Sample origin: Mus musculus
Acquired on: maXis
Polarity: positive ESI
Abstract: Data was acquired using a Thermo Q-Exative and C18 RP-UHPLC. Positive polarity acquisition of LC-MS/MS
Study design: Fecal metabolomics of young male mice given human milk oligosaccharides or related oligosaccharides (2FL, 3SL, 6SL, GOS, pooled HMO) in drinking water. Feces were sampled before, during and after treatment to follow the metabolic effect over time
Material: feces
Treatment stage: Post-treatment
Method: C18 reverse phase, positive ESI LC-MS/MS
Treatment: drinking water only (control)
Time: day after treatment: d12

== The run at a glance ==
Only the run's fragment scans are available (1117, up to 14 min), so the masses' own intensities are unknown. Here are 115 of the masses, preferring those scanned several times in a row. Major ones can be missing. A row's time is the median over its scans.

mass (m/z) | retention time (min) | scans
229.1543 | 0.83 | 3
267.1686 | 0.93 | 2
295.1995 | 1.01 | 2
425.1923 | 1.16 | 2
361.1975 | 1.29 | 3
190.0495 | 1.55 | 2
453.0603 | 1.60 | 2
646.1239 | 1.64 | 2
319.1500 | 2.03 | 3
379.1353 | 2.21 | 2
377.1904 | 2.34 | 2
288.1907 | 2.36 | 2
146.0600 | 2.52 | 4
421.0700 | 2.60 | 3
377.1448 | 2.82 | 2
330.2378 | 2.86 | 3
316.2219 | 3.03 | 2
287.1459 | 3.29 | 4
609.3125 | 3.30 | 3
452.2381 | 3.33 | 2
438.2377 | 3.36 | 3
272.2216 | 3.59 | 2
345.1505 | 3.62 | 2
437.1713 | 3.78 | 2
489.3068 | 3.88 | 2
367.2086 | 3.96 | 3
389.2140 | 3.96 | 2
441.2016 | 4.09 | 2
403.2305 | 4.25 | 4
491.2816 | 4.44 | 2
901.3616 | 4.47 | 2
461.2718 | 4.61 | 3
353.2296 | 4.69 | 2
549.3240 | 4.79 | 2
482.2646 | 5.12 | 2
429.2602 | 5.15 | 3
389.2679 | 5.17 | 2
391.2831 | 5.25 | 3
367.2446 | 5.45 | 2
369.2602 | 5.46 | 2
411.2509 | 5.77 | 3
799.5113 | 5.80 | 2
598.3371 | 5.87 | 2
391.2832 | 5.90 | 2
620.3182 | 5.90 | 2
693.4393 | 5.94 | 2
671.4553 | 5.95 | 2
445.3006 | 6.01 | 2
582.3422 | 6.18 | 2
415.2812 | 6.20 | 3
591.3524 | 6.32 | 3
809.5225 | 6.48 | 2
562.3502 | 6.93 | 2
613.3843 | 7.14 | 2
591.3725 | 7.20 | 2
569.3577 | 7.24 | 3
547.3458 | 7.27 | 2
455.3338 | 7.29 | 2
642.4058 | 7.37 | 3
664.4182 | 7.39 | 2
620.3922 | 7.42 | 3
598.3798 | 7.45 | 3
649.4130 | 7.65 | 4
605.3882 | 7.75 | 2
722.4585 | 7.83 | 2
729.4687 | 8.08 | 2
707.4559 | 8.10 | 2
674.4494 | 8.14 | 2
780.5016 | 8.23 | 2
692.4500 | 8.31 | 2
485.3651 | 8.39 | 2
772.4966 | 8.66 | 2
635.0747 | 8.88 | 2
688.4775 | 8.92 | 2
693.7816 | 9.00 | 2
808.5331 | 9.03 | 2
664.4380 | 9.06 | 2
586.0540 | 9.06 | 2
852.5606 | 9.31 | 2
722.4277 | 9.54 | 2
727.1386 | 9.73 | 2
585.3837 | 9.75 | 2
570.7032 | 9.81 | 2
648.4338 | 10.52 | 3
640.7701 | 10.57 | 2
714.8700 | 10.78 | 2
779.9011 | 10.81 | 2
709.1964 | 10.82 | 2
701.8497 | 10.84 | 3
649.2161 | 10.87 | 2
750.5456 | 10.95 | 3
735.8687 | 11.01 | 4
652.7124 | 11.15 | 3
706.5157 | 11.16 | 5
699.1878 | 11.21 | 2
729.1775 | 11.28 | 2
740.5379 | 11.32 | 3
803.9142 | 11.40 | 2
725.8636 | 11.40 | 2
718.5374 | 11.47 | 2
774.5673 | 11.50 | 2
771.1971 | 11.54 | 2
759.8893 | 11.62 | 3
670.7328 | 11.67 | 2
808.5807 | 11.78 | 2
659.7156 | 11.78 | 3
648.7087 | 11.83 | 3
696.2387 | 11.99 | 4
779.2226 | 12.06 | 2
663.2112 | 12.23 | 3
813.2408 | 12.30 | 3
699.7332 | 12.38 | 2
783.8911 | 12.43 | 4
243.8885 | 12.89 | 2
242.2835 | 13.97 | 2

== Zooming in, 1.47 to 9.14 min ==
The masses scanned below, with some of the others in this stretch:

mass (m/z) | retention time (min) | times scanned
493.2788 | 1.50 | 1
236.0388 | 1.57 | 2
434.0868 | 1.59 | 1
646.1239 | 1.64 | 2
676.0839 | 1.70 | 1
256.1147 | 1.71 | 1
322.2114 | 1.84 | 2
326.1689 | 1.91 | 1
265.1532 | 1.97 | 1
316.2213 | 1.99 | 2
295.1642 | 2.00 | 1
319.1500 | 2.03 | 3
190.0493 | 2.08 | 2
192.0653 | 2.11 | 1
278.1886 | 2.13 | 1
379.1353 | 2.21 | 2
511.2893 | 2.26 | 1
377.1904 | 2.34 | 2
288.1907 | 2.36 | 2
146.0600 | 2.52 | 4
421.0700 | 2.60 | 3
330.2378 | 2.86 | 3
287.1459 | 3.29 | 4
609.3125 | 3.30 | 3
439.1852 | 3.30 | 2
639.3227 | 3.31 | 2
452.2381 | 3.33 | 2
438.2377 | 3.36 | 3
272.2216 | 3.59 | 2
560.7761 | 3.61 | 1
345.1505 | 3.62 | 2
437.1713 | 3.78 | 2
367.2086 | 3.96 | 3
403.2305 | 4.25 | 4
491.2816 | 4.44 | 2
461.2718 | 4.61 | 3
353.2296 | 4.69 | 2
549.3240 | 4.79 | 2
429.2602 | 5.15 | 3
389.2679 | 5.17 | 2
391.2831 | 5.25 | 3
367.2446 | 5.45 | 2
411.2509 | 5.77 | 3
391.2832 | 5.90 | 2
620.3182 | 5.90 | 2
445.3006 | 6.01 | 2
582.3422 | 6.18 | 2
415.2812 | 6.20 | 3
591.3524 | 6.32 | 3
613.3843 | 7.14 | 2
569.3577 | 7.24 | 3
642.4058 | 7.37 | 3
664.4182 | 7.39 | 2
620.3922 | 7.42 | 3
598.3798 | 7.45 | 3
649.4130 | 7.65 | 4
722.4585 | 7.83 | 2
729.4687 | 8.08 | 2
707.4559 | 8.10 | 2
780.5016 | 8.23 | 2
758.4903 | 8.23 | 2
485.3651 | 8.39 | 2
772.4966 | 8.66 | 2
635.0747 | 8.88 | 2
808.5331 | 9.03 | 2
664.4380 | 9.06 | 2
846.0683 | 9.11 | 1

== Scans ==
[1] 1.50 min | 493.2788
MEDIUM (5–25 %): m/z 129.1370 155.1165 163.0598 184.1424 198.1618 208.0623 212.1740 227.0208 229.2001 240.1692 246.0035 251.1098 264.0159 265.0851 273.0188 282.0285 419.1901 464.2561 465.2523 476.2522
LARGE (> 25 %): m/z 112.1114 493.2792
Best ion formula, uncertain: C28H37N4O4+. This spectrum alone may not be enough to confirm it.
Peaks:
- 112.1114 = C7H14N+
- 129.1370 = C7H17N2+
- 155.1165 = C8H15N2O+
- 163.0598 = C7H7N4O+
- 184.1424 = C9H18N3O+
- 212.1740 = C11H22N3O+
- 229.2001 = C11H25N4O+
- 240.1692 = C12H22N3O2+
- 265.0851 = C17H13O3+
- 464.2561 = C27H34N3O4+ loss of CH3N
- 476.2522 = C28H34N3O4+ loss of NH3
- 493.2792 = C28H37N4O4+ precursor
Candidates for C28H36N4O4 [M+H]+, with the chance of each:
- 0.22 O=C1C2c3cc(ccc3OC2c2ccc(O)cc2)C2CC(O)=NCCCN1CCCCNCCCN2
- 0.05 O=C1CC2NCCCNCCCCN(CCCN1)C(=O)C=Cc1ccc(O)c(c1)Oc1ccc2cc1
- 0.03 O=C1CC2NCCCNCCCCN(CCCN1)C(=O)C1c3c(cccc32)OC1c1ccc(O)cc1
- 0.70 other

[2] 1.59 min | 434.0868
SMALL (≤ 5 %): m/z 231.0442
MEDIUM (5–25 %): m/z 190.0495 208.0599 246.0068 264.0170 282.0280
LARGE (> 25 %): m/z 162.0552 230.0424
Tentative formulas, best first: C15H20N3O10S+, score 0.43.

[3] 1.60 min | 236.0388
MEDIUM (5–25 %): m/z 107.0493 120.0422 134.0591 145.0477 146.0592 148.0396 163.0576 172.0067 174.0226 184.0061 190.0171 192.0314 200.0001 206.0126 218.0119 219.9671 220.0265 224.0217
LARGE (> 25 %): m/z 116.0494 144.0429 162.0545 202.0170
Tentative formulas, best first: C11H10NO3S+, score 0.18. Fragments with one fitting formula: 116.0494 C8H6N+.

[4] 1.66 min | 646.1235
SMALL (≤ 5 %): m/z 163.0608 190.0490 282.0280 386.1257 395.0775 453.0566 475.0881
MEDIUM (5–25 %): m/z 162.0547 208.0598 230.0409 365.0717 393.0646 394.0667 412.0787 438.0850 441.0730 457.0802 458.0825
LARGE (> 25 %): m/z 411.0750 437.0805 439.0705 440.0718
Tentative formulas, best first: C32H24NO14+, score 0.09.

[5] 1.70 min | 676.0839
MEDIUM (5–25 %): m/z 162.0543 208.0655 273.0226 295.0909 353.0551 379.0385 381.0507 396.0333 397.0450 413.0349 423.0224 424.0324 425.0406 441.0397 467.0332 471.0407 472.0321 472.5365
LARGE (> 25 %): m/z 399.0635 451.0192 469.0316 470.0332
Tentative formulas, best first: C21H26NO24+, score 0.10.

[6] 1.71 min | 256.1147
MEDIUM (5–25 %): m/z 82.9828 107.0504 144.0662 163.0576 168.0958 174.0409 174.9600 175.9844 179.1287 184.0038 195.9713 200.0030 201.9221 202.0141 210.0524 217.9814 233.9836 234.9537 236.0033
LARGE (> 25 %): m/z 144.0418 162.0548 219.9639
Unassigned.

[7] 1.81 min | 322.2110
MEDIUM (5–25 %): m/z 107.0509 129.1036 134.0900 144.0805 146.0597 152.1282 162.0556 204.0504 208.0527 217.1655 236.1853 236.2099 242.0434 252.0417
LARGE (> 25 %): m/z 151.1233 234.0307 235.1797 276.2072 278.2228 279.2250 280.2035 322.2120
Best ion formula, uncertain: C17H28N3O3+. This scan alone may not settle the call.

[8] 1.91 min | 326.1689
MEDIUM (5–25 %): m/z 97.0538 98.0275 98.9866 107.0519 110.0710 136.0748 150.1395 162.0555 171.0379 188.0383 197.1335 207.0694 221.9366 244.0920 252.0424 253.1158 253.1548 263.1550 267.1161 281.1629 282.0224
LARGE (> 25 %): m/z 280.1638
Neutral losses: CH2O2 to 280.1638.

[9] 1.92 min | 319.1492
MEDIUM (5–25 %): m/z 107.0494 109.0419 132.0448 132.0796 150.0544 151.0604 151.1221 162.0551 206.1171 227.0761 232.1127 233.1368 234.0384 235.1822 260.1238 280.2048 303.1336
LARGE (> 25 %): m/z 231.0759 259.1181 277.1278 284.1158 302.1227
Best ion formula, uncertain: C14H19N6O3+. This scan alone may not settle the call.
Peaks:
- 107.0494 = C7H7O+
- 132.0448 = C8H6NO+ loss of C6H13N5O2
- 132.0796 = C9H10N+ loss of C5H9N5O3
- 150.0544 = C8H8NO2+ loss of C6H11N5O
- 151.0604 = C6H7N4O+ loss of C8H12N2O2
- 151.1221 = C9H15N2+ loss of C5H4N4O3
- 162.0551 = C9H8NO2+ loss of C5H11N5O
- 231.0759 = C12H11N2O3+ loss of C2H8N4
- 259.1181 = C13H15N4O2+ loss of CH4N2O
- 277.1278 = C13H17N4O3+ loss of CH2N2
- 284.1158 = C14H14N5O2+ loss of H2O + NH3
- 302.1227 = C14H16N5O3+ loss of NH3

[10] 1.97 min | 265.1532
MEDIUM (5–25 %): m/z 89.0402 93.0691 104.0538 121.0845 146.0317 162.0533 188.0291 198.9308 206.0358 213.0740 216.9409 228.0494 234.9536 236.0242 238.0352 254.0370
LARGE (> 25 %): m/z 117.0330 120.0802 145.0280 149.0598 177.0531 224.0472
Composition C14H21N2O3+; not identified further. This scan alone may not settle the call. Much of the strong signal is not assigned to this ion.

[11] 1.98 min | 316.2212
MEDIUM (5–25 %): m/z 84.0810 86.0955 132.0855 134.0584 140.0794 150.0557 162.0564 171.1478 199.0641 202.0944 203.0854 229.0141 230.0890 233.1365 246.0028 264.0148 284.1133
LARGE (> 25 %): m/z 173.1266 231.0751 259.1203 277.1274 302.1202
Fragments with one fitting formula: 86.0955 C5H12N+, 84.0810 C5H10N+.

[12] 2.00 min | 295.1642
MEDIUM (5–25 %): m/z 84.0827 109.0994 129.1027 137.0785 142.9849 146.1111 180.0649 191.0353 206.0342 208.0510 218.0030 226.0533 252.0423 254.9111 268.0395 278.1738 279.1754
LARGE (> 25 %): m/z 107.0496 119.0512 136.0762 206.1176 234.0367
Composition C15H23N2O4+; not identified further. This scan alone may not settle the call. Much of the strong signal is not assigned to this ion.

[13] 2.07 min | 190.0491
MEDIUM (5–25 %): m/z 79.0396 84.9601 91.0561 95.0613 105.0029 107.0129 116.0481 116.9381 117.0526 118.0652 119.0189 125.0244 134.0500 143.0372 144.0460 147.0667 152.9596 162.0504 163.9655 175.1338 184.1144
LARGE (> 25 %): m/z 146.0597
Ion C10H8NO3+, likely [M+H]+ of C10H7NO3; structure open.

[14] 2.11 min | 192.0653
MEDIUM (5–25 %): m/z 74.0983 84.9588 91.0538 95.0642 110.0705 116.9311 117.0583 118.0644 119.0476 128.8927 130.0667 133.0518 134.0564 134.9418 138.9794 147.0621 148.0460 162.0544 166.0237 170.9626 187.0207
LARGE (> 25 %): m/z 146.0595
Ion C10H10NO3+, likely [M+H]+ of C10H9NO3; structure open.
Peaks:
- 91.0538 = C7H7+ loss of C3H3NO3
- 118.0644 = C8H8N+ loss of C2H2O3
- 119.0476 = C8H7O+ loss of C2H3NO2
- 146.0595 = C9H8NO+ loss of CH2O2
- 162.0544 = C9H8NO2+ loss of CH2O
Candidates for C10H9NO3 [M+H]+, with the chance of each:
- 0.07 5-hydroxyindole-3-acetic acid, O=C(O)Cc1c[nH]c2ccc(O)cc12
- 0.04 2-(4-hydroxyindol-1-yl)acetic acid, O=C(O)Cn1ccc2c(O)cccc21
- 0.89 other

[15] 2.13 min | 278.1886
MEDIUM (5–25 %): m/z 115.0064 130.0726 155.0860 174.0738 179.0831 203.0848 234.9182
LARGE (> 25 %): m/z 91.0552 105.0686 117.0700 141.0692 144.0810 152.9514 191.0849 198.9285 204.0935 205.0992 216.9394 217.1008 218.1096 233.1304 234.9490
Composition C20H24N+; not identified further.

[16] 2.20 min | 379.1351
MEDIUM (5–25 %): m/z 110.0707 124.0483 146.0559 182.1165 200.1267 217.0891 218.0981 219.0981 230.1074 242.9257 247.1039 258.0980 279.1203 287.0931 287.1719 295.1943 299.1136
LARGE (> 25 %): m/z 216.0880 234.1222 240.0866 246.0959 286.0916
Unassigned.

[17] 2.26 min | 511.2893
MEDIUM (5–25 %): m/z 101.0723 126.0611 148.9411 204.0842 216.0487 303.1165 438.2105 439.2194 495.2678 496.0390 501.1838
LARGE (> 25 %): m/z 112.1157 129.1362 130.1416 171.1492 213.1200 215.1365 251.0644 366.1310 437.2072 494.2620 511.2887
Neutral losses: NH3 to 494.2620.

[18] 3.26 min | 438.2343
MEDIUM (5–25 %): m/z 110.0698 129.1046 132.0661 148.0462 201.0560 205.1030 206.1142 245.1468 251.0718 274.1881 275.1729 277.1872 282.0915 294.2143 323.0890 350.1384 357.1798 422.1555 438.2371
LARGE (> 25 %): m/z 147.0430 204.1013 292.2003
Unknown.

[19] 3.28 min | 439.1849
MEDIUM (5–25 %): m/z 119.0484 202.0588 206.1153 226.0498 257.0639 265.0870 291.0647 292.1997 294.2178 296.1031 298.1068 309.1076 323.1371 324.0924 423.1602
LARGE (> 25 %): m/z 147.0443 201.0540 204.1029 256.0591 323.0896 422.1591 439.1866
Ion C24H27N2O6+, likely [M+H]+ of C24H26N2O6; structure open.
Peaks:
- 119.0484 = C8H7O+
- 147.0443 = C9H7O2+
- 201.0540 = C12H9O3+
- 204.1029 = C12H14NO2+
- 206.1153 = C12H16NO2+
- 226.0498 = C13H8NO3+
- 256.0591 = C14H10NO4+ loss of C10H17NO2
- 265.0870 = C17H13O3+ loss of C7H14N2O3
- 291.0647 = C18H11O4+ loss of C6H16N2O2
- 298.1068 = C17H16NO4+ loss of C7H11NO2
- 309.1076 = C14H17N2O6+ loss of C10H10
- 323.0896 = C19H15O5+ loss of C5H12N2O
- 323.1371 = C19H19N2O3+ loss of C5H8O3
- 422.1591 = C24H24NO6+ loss of NH3
- 439.1866 = C24H27N2O6+ precursor

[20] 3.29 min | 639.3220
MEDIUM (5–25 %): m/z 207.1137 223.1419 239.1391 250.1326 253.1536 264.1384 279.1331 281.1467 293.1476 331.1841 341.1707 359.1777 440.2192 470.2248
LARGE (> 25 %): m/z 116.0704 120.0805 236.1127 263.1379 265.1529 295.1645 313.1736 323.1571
Ion C30H47N4O11+, likely [M+H]+ of C30H46N4O11; structure open.
Peaks:
- 116.0704 = C5H10NO2+
- 120.0805 = C8H10N+
- 207.1137 = C11H15N2O2+
- 223.1419 = C12H19N2O2+
- 236.1127 = C9H18NO6+
- 239.1391 = C12H19N2O3+
- 250.1326 = C16H16N3+
- 253.1536 = C13H21N2O3+
- 263.1379 = C14H19N2O3+
- 265.1529 = C14H21N2O3+
- 279.1331 = C14H19N2O4+
- 293.1476 = C15H21N2O4+
- 295.1645 = C15H23N2O4+
- 313.1736 = C15H25N2O5+
- 341.1707 = C16H25N2O6+
Candidates for C30H46N4O11 [M+H]+, with the chance of each:
- 0.18 CC(C)CC(NC(=O)C(NCC(=O)C(O)C(O)C(O)CO)C(C)O)C(=O)NC(Cc1ccccc1)C(=O)N1CCCC1C(=O)O (in silico)
- 0.82 other

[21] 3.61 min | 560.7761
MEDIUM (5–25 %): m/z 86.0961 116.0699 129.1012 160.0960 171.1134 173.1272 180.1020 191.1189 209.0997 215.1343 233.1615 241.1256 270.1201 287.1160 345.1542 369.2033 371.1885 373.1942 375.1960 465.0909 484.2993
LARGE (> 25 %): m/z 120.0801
Fragments with one fitting formula: 120.0801 C8H10N+, 116.0699 C5H10NO2+, 86.0961 C5H12N+. Often a marker: 120.0801 (phenylalanine immonium); isomers are possible.

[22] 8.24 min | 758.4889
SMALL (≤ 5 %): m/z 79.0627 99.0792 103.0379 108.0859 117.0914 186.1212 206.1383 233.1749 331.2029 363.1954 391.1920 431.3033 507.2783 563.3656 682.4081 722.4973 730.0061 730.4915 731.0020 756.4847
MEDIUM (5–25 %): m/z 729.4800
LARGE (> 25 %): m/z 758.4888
Neutral losses: CO to 730.4915. Fragments with one fitting formula: 117.0914 C6H13O2+, 103.0379 C4H7O3+.

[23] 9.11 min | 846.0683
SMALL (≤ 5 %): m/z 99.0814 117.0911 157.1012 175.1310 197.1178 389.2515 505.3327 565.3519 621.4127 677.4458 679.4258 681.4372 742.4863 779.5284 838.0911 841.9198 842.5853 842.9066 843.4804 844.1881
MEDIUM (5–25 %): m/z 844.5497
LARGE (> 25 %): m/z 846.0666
Fragments with one fitting formula: 157.1012 C12H13+, 99.0814 C6H11O+.

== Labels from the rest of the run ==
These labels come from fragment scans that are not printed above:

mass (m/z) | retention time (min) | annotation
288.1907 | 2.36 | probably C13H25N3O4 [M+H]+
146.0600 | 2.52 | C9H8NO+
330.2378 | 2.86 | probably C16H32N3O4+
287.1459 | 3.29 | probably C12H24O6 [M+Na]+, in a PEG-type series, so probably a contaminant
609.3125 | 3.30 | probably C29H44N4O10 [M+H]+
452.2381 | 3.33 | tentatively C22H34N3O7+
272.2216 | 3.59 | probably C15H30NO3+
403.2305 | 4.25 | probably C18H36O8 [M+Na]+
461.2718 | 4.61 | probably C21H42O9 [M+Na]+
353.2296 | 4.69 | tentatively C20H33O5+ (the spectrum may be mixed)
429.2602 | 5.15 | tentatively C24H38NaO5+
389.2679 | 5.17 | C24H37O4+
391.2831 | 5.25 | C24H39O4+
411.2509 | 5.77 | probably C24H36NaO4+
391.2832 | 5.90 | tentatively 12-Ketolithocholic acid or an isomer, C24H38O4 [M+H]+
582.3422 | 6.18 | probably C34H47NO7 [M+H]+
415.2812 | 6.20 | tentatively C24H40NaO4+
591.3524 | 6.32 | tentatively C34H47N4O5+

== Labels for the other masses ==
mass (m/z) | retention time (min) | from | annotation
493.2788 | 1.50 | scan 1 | tentatively C28H37N4O4+
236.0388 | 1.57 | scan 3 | unknown
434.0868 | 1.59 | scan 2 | unknown
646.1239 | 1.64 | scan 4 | unknown
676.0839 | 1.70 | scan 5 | unknown
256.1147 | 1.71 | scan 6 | unknown
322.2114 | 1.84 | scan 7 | tentatively C17H28N3O3+
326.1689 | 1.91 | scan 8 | unknown
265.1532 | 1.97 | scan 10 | probably C14H21N2O3+ (the spectrum may be mixed)
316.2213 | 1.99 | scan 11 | unknown
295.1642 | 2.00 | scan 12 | probably C15H23N2O4+ (the spectrum may be mixed)
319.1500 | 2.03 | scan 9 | tentatively C14H19N6O3+
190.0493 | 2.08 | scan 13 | probably C10H7NO3 [M+H]+
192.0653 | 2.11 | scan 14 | probably C10H9NO3 [M+H]+
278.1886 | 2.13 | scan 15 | probably C20H24N+
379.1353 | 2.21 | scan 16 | unknown
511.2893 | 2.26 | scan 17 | unknown
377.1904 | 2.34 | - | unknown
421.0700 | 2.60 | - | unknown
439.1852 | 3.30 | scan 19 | probably C24H26N2O6 [M+H]+
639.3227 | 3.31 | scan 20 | probably C30H46N4O11 [M+H]+
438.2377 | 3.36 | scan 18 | unknown
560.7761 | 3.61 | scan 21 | unknown
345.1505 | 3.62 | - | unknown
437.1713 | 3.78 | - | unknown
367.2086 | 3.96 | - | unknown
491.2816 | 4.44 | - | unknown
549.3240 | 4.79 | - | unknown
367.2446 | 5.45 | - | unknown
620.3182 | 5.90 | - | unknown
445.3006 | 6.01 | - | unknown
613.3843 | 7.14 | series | likely an ethoxylated polymer, in a series 44.026 Da apart in neutral mass
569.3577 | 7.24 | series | likely an ethoxylated polymer, in a series 44.026 Da apart in neutral mass
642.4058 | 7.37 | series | likely an ethoxylated polymer, in a series 44.026 Da apart in neutral mass
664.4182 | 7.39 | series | likely an ethoxylated polymer, in a series 44.026 Da apart in neutral mass
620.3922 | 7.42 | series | likely an ethoxylated polymer, in a series 44.026 Da apart in neutral mass
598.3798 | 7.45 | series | likely an ethoxylated polymer, in a series 44.026 Da apart in neutral mass
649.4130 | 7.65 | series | likely an ethoxylated polymer, in a series 44.026 Da apart in neutral mass
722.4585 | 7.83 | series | likely an ethoxylated polymer, in a series 44.026 Da apart in neutral mass
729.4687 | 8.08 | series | likely an ethoxylated polymer, in a series 44.026 Da apart in neutral mass
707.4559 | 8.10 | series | likely an ethoxylated polymer, in a series 44.026 Da apart in neutral mass
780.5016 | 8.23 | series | likely an ethoxylated polymer, in a series 44.026 Da apart in neutral mass
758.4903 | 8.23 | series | likely an ethoxylated polymer, in a series 44.026 Da apart in neutral mass
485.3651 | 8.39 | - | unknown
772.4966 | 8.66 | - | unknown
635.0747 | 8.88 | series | likely an ethoxylated polymer, in a series 44.026 Da apart in neutral mass
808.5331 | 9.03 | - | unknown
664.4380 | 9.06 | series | likely an ethoxylated polymer, in a series 44.026 Da apart in neutral mass
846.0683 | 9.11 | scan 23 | unknown